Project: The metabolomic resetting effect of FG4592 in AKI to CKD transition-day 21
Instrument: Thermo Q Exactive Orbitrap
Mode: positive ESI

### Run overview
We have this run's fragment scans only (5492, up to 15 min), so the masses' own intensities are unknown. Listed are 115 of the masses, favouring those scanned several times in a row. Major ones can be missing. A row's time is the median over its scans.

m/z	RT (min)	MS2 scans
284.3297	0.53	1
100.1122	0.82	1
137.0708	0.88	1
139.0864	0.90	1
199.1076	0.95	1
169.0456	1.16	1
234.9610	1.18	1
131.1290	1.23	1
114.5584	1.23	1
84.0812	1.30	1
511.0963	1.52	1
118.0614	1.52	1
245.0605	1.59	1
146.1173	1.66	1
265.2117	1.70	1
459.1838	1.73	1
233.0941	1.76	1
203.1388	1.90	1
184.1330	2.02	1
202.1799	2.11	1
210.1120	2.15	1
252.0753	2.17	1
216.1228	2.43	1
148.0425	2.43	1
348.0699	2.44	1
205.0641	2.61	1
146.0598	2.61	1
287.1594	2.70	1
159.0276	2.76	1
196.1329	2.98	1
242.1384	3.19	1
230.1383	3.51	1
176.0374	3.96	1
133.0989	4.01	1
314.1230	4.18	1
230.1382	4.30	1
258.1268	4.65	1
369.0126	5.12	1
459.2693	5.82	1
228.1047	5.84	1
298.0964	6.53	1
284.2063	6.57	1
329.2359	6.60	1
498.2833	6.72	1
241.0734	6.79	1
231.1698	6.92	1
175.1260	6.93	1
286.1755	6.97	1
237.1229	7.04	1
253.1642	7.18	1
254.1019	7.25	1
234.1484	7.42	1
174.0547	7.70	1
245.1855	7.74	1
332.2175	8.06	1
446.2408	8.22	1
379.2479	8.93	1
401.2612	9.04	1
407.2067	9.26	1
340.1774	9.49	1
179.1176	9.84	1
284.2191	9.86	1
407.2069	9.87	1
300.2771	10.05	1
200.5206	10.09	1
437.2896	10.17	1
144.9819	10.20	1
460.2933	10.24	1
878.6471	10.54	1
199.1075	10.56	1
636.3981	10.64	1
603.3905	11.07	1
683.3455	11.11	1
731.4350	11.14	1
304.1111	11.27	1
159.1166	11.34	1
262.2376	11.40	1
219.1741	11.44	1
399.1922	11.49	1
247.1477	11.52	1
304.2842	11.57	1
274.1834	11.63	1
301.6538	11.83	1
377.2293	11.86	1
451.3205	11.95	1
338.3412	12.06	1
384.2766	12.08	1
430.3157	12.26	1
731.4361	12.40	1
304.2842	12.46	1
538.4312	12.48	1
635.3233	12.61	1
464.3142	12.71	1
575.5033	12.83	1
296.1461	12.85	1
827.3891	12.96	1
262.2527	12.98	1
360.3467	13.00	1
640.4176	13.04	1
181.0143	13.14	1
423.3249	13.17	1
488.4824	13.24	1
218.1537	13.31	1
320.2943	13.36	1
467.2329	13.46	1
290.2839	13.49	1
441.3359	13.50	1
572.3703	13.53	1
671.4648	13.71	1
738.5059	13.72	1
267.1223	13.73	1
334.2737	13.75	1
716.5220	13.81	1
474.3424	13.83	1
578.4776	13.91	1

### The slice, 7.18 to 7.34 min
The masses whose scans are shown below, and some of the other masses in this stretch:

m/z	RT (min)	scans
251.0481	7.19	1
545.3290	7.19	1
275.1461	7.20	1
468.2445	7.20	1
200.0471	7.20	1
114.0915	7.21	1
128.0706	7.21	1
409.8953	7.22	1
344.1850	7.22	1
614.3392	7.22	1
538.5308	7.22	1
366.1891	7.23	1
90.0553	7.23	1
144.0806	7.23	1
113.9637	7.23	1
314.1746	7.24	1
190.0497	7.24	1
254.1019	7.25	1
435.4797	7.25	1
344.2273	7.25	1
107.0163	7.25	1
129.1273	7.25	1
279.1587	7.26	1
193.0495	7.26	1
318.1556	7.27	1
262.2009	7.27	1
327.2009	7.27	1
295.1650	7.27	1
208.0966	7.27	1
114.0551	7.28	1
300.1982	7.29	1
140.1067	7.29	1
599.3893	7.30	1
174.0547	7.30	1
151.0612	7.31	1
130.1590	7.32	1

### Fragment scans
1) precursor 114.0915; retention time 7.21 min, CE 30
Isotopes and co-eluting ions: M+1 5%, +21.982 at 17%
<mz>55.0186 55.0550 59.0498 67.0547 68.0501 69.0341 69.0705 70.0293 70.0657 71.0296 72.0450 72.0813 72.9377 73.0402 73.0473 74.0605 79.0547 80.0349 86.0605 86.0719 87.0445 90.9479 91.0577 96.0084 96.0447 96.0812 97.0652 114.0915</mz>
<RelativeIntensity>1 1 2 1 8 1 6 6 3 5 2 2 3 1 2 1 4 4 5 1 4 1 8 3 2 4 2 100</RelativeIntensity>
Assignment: C6H12NO+; most likely C6H11NO as [M+H]+. No structure assigned. Confidence 0.77.
Peaks: 55.0186 C3H3O+ (loss of C3H9N) | 55.0550 C4H7+ (loss of C2H5NO) | 59.0498 C3H7O+ (loss of C3H5N) | 67.0547 C5H7+ (loss of CH5NO) | 68.0501 C4H6N+ (loss of C2H6O) | 69.0341 C4H5O+ (loss of C2H7N) | 69.0705 C5H9+ (loss of CH3NO) | 70.0293 C3H4NO+ (loss of C3H8) | 70.0657 C4H8N+ (loss of C2H4O) | 72.0450 C3H6NO+ (loss of C3H6) | 72.0813 C4H10N+ (loss of C2H2O) | 74.0605 C3H8NO+ (loss of C3H4) | 79.0547 C6H7+ (loss of H2O + NH3) | 86.0605 C4H8NO+ (loss of C2H4) | 96.0812 C6H10N+ (loss of H2O) | 97.0652 C6H9O+ (loss of NH3) | 114.0915 precursor
Ranked candidates for C6H11NO [M+H]+: Caprolactam, OC1=NCCCCC1: 36% | 2-hydroxyhexanenitrile, CCCCC(O)C#N: 4% | not listed: 60%

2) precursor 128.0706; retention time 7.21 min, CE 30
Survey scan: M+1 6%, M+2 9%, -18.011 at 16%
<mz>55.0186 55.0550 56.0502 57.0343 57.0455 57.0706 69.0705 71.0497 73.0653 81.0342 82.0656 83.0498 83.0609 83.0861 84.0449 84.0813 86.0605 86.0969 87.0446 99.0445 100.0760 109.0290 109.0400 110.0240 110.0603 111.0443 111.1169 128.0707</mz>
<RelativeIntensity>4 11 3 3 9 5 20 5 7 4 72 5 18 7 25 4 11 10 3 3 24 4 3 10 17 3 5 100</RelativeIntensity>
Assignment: Ion formula probably C6H10NO2+. Confidence 0.81.
Peaks: 55.0186 C3H3O+ (loss of C3H7NO) | 55.0550 C4H7+ (loss of C2H3NO2) | 56.0502 C3H6N+ (loss of C3H4O2) | 57.0343 C3H5O+ (loss of C3H5NO) | 57.0706 C4H9+ (loss of C2HNO2) | 69.0705 C5H9+ (loss of CHNO2) | 71.0497 C4H7O+ (loss of C2H3NO) | 73.0653 C4H9O+ (loss of C2HNO) | 81.0342 C5H5O+ (loss of CH5NO) | 82.0656 C5H8N+ (loss of CH2O2) | 83.0498 C5H7O+ (loss of CH3NO) | 84.0449 C4H6NO+ (loss of C2H4O) | 84.0813 C5H10N+ (loss of CO2) | 86.0605 C4H8NO+ (loss of C2H2O) | 87.0446 C4H7O2+ (loss of C2H3N) | 99.0445 C5H7O2+ (loss of CH3N) | 100.0760 C5H10NO+ (loss of CO) | 110.0603 C6H8NO+ (loss of H2O) | 111.0443 C6H7O2+ (loss of NH3) | 128.0707 precursor

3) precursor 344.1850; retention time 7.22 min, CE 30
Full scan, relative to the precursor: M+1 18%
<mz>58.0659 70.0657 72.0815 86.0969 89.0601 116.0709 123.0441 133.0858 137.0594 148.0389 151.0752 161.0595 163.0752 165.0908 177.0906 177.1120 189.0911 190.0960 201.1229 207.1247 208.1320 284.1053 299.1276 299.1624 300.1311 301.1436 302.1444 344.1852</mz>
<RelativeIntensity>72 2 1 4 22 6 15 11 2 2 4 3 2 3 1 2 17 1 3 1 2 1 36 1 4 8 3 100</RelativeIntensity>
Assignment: Tentatively Tembetarine, COc1ccc(CC2c3cc(O)c(OC)cc3CC[N+]2(C)C)cc1O or a related isomer (C20H26NO4, [M]+). Confidence 0.60. Likely class: Isoquinolines and derivatives.
Peaks: 58.0659 C3H8N+ | 86.0969 C5H12N+ | 116.0709 C5H10NO2+ | 123.0441 C7H7O2+ | 151.0752 C9H11O2+ | 161.0595 C10H9O2+ | 189.0911 C12H13O2+ | 299.1276 C18H19O4+ (loss of C2H7N) | 301.1436 C18H21O4+ (loss of C2H5N) | 344.1852 precursor

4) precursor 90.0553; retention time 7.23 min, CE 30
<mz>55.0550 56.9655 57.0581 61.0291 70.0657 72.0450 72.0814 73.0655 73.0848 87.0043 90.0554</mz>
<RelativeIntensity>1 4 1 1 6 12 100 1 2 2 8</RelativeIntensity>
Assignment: The ion is C3H8NO2+. Much of the strong signal is not assigned to this ion. The spectrum may be mixed.

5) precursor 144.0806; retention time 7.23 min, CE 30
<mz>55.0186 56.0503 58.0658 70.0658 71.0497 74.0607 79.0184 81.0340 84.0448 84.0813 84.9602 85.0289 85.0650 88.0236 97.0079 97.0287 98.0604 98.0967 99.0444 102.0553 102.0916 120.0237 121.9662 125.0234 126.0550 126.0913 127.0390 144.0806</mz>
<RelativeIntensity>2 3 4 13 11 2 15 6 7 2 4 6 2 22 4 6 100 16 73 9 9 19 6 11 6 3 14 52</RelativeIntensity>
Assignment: Ion formula probably C10H10N+. This spectrum alone may not be enough to confirm it. Much of the strong signal is not assigned to this ion. The spectrum may be mixed.

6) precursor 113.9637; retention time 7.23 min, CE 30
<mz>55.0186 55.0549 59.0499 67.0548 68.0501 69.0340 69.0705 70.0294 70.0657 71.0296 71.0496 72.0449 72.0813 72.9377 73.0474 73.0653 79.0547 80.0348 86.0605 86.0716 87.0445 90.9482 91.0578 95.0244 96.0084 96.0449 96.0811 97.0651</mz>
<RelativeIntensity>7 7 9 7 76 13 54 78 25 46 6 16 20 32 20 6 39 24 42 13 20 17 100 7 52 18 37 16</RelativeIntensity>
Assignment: Unknown. The spectrum may be mixed.

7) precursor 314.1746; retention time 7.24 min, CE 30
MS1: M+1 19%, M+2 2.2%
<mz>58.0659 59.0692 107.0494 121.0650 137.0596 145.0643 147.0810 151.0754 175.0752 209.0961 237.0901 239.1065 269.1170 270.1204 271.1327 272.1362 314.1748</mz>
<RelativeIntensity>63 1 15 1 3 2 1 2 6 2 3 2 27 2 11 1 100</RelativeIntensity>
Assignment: Lotusine, C19H24NO3, [M]+, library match (level 2). SMILES COc1cc2c(cc1O)CC[N+](C)(C)C2Cc1ccc(O)cc1 Ambiguous: Magnocurarine (COc1cc2c(cc1O)C(Cc1ccc(O)cc1)[N+](C)(C)CC2) fits too. Compound class: Organoheterocyclic compounds / Isoquinolines and derivatives.
Peaks: 58.0659 C3H8N+ | 107.0494 C7H7O+ | 121.0650 C8H9O+ | 137.0596 C8H9O2+ | 145.0643 C10H9O+ | 147.0810 C10H11O+ | 151.0754 C9H11O2+ | 175.0752 C11H11O2+ | 209.0961 C15H13O+ | 239.1065 C16H15O2+ (loss of C3H9NO) | 269.1170 C17H17O3+ (loss of C2H7N) | 271.1327 C17H19O3+ (loss of C2H5N) | 314.1748 precursor

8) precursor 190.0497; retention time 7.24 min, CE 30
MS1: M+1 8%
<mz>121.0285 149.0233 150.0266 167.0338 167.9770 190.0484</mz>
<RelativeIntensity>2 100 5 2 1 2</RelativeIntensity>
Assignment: Ion formula probably C10H8NO3+. Confidence 0.57.
Peaks: 149.0233 C8H5O3+ (loss of C2H3N) | 190.0484 precursor

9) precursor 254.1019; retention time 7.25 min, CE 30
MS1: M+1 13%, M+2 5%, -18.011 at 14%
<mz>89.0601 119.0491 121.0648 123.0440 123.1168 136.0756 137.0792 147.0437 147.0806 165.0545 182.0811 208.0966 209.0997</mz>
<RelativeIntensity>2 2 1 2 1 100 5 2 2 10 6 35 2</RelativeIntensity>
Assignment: [M+H]+ of C12H15NO5, probably N-Lactoyl-tyrosine (N-Lac-Tyr), CC(O)C(=O)NC(Cc1ccc(O)cc1)C(=O)O. Confidence 0.90. Likely class: Carboxylic acids and derivatives.
Peaks: 136.0756 C8H10NO+ tyrosine immonium | 165.0545 C9H9O3+ from *C(Cc1ccc(O)cc1)C(=O)O | 182.0811 C9H12NO3+ from *NC(Cc1ccc(O)cc1)C(=O)O | 208.0966 C11H14NO3+ (loss of CH2O2)
Ranked candidates for C12H15NO5 [M+H]+: N-Lactoyl-tyrosine (N-Lac-Tyr), CC(O)C(=O)NC(Cc1ccc(O)cc1)C(=O)O: 90% | not listed: 10%

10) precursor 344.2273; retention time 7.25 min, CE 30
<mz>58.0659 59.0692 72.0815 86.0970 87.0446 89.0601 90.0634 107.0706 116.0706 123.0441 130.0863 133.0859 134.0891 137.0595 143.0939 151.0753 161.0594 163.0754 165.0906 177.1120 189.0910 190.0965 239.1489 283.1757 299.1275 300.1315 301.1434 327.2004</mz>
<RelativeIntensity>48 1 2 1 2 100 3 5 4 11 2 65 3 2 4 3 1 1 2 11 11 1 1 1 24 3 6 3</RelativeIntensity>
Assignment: The ion is C14H34NO8+. Confidence 1.00.
Peaks: 89.0601 C4H9O2+ | 107.0706 C4H11O3+ | 123.0441 C7H7O2+ | 133.0859 C6H13O3+ | 177.1120 C8H17O4+ | 189.0910 C12H13O2+

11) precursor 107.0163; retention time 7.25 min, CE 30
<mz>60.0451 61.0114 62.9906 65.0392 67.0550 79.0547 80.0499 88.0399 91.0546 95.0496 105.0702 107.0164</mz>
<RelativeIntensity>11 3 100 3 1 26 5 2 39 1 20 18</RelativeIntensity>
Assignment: Unassigned. The spectrum may be mixed.

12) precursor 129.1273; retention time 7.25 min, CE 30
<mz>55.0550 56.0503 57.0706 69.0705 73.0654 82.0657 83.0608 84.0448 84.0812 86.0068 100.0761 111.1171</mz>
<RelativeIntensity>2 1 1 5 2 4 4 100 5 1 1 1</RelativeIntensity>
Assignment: Ion formula probably C8H17O+. Another ion of the same compound would help confirm this. Much of the strong signal is not assigned to this ion. The spectrum may be mixed.

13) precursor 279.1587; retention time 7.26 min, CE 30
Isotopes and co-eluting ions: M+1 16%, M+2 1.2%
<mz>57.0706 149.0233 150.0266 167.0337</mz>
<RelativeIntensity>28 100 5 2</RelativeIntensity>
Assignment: Tentatively Dibutyl phthalate, CCCCOC(=O)c1ccccc1C(=O)OCCCC or a related isomer (C16H22O4, [M+H]+). Confidence 0.55. Likely class: Benzene and substituted derivatives.
Peaks: 57.0706 C4H9+ | 149.0233 C8H5O3+

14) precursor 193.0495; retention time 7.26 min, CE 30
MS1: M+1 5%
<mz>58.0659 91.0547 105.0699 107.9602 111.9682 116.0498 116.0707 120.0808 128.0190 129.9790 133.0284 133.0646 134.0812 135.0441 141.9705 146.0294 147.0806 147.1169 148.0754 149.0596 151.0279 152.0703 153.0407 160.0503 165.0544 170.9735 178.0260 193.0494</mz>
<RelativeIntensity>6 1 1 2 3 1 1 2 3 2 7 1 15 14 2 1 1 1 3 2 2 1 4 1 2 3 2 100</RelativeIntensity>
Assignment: Neutral losses: CO to 165.0544, CO2 to 149.0596, C2H4O2 to 133.0284. Fragments with one fitting formula: 116.0707 C5H10NO2+, 116.0498 C8H6N+, 105.0699 C8H9+, 91.0547 C7H7+.

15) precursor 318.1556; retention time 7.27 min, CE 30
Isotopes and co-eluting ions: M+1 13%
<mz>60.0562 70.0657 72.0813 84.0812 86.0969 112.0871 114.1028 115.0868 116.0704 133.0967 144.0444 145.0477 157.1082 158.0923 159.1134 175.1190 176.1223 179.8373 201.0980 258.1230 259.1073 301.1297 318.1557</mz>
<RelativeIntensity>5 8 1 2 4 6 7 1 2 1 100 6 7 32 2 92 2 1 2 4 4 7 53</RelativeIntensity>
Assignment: [M+H]+ of C15H19N5O3; best candidate, uncertain: N-(1H-indolyl-3-carbonyl)-arginine (2), N=C(N)NCCCC(NC(=O)c1c[nH]c2ccccc12)C(=O)O. Confidence 0.52.
Peaks: 70.0657 C4H8N+ | 86.0969 C5H12N+ | 112.0871 C5H10N3+ | 114.1028 C5H12N3+ | 144.0444 C9H6NO+ | 157.1082 C6H13N4O+ | 158.0923 C6H12N3O2+ | 175.1190 C6H15N4O2+ | 301.1297 C15H17N4O3+ (loss of NH3) | 318.1557 precursor
Ranked candidates for C15H19N5O3 [M+H]+: N-(1H-indolyl-3-carbonyl)-arginine (2), N=C(N)NCCCC(NC(=O)c1c[nH]c2ccccc12)C(=O)O: 52% | not listed: 48%

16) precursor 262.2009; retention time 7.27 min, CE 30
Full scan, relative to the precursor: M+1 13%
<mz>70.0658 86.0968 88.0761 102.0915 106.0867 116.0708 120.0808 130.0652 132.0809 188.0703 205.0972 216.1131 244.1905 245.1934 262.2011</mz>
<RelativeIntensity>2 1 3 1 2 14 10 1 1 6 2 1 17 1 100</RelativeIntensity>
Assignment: The ion is C13H28NO4+. Confidence 0.96.
Peaks: 70.0658 C4H8N+ | 88.0761 C4H10NO+ | 102.0915 C5H12NO+ | 106.0867 C4H12NO2+ | 116.0708 C5H10NO2+ | 120.0808 C8H10N+ | 132.0809 C9H10N+ | 244.1905 C13H26NO3+ (loss of H2O) | 262.2011 precursor

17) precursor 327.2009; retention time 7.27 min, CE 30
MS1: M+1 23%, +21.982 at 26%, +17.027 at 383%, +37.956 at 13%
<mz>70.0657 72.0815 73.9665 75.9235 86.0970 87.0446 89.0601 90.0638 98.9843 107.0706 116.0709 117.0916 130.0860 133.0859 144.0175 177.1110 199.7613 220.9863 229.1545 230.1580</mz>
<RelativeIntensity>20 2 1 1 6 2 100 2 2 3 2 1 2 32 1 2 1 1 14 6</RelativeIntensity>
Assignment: Fragments with one fitting formula: 133.0859 C6H13O3+, 89.0601 C4H9O2+, 86.0970 C5H12N+, 70.0657 C4H8N+. Commonly read as 133.0859 (polyethylene glycol unit), 89.0601 (polyethylene glycol unit), 70.0657 (proline immonium), though other structures fit.

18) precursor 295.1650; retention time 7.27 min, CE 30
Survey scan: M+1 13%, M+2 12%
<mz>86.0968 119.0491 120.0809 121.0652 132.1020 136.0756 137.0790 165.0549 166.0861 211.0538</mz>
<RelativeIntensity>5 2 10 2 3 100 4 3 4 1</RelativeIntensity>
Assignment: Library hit: H-Tyr-Leu-OH; C15H22N2O4; [M+H]+; c1cc(CC(N)C(=O)NC(CC(C)C)C(=O)O)ccc1O. Alternative with the same formula: H-Tyr-Ile-OH (CCC(C)C(NC(=O)C(N)Cc1ccc(O)cc1)C(=O)O).
Peaks: 86.0968 C5H12N+ | 119.0491 C8H7O+ | 120.0809 C8H10N+ | 121.0652 C8H9O+ | 132.1020 C6H14NO2+ | 136.0756 C8H10NO+ | 166.0861 C9H12NO2+

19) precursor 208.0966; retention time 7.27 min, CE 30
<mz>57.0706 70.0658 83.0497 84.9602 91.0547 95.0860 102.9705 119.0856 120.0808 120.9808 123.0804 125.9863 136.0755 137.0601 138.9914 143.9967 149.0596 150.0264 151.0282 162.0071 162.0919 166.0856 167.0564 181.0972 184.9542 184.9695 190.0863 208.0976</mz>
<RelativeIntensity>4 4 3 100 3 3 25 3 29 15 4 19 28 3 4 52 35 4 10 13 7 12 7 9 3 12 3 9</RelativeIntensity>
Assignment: Ion formula probably C11H14NO3+. This spectrum alone may not be enough to confirm it. Much of the strong signal is not assigned to this ion. The spectrum may be mixed.

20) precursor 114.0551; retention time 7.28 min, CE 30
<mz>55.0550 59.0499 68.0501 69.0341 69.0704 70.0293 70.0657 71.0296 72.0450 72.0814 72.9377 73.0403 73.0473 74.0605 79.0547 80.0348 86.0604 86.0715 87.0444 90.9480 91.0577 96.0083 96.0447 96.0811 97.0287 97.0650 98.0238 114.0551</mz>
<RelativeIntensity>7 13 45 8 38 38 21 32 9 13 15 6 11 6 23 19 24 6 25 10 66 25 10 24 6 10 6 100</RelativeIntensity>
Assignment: C5H8NO2+; most likely C5H7NO2 as [M+H]+. No structure assigned. The spectrum may be mixed.

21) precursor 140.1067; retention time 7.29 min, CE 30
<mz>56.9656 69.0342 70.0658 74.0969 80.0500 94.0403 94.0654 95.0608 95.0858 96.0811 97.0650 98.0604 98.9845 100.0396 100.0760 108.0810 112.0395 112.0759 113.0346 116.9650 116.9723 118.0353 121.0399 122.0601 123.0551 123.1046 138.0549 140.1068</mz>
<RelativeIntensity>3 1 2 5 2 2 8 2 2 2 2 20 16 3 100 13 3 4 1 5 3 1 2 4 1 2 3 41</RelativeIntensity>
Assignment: The ion is C8H14NO+. Confidence 0.99.
Peaks: 74.0969 C4H12N+ (loss of C4H2O) | 94.0654 C6H8N+ (loss of C2H6O) | 98.0604 C5H8NO+ (loss of C3H6) | 100.0760 C5H10NO+ (loss of C3H4) | 108.0810 C7H10N+ (loss of CH4O) | 112.0759 C6H10NO+ (loss of C2H4) | 140.1068 precursor

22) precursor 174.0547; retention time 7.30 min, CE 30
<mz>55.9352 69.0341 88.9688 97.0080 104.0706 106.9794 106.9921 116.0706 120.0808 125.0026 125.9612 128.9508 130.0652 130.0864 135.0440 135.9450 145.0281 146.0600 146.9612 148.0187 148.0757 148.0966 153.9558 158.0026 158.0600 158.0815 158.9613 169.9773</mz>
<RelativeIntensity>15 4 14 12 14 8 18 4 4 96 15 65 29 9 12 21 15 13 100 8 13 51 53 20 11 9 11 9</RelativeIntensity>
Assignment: Ion formula probably C10H8NO2+. Much of the strong signal is not assigned to this ion. The spectrum may be mixed.

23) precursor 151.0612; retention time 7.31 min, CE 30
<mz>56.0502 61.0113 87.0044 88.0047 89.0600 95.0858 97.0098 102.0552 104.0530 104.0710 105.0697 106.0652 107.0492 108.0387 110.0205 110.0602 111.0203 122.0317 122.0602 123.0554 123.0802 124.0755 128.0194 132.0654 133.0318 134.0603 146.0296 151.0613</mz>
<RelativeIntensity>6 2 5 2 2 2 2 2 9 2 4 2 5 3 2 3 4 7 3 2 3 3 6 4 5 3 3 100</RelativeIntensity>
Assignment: Ion formula probably C6H7N4O+. This spectrum alone may not be enough to confirm it. The spectrum may be mixed.

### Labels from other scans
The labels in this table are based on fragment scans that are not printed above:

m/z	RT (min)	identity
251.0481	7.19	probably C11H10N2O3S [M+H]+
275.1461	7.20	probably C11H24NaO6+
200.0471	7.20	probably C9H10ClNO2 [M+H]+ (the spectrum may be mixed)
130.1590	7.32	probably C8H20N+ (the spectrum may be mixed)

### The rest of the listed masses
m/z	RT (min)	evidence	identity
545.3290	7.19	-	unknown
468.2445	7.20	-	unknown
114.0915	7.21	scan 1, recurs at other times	probably C6H11NO [M+H]+ (perhaps background, or a peak's tail)
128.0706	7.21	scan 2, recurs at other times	tentatively C6H10NO2+ (perhaps background, or a peak's tail)
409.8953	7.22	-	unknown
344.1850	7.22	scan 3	tentatively Tembetarine or an isomer, C20H26NO4 [M]+
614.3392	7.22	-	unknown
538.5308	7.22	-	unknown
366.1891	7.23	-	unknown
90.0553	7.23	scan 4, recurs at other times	probably C3H8NO2+ (the spectrum may be mixed) (perhaps background, or a peak's tail)
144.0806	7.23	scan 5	tentatively C10H10N+ (the spectrum may be mixed)
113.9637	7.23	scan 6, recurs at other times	unknown (perhaps background, or a peak's tail)
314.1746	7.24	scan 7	putatively Lotusine or an isomer, C19H24NO3 [M]+
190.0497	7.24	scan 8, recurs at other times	tentatively C10H8NO3+ (perhaps background, or a peak's tail)
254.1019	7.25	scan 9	likely N-Lactoyl-tyrosine (N-Lac-Tyr), C12H15NO5 [M+H]+
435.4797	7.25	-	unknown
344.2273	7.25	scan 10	C14H34NO8+
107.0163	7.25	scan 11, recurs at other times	unknown (perhaps background, or a peak's tail)
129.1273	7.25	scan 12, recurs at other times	tentatively C8H17O+ (the spectrum may be mixed) (perhaps background, or a peak's tail)
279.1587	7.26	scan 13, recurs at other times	tentatively Dibutyl phthalate or an isomer, C16H22O4 [M+H]+, usually a lab contaminant (perhaps background, or a peak's tail)
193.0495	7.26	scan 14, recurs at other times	unknown (perhaps background, or a peak's tail)
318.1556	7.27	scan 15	tentatively N-(1H-indolyl-3-carbonyl)-arginine (2), C15H19N5O3 [M+H]+
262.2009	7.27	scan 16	C13H28NO4+
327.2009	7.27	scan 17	unknown
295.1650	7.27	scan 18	putatively H-Tyr-Leu-OH or an isomer, C15H22N2O4 [M+H]+
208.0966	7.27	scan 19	tentatively C11H14NO3+ (the spectrum may be mixed)
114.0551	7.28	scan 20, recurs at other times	probably C5H7NO2 [M+H]+ (the spectrum may be mixed) (perhaps background, or a peak's tail)
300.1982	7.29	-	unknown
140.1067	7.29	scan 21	C8H14NO+
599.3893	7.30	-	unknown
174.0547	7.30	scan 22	tentatively C10H8NO2+ (the spectrum may be mixed)
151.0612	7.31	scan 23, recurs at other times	tentatively C6H7N4O+ (the spectrum may be mixed) (perhaps background, or a peak's tail)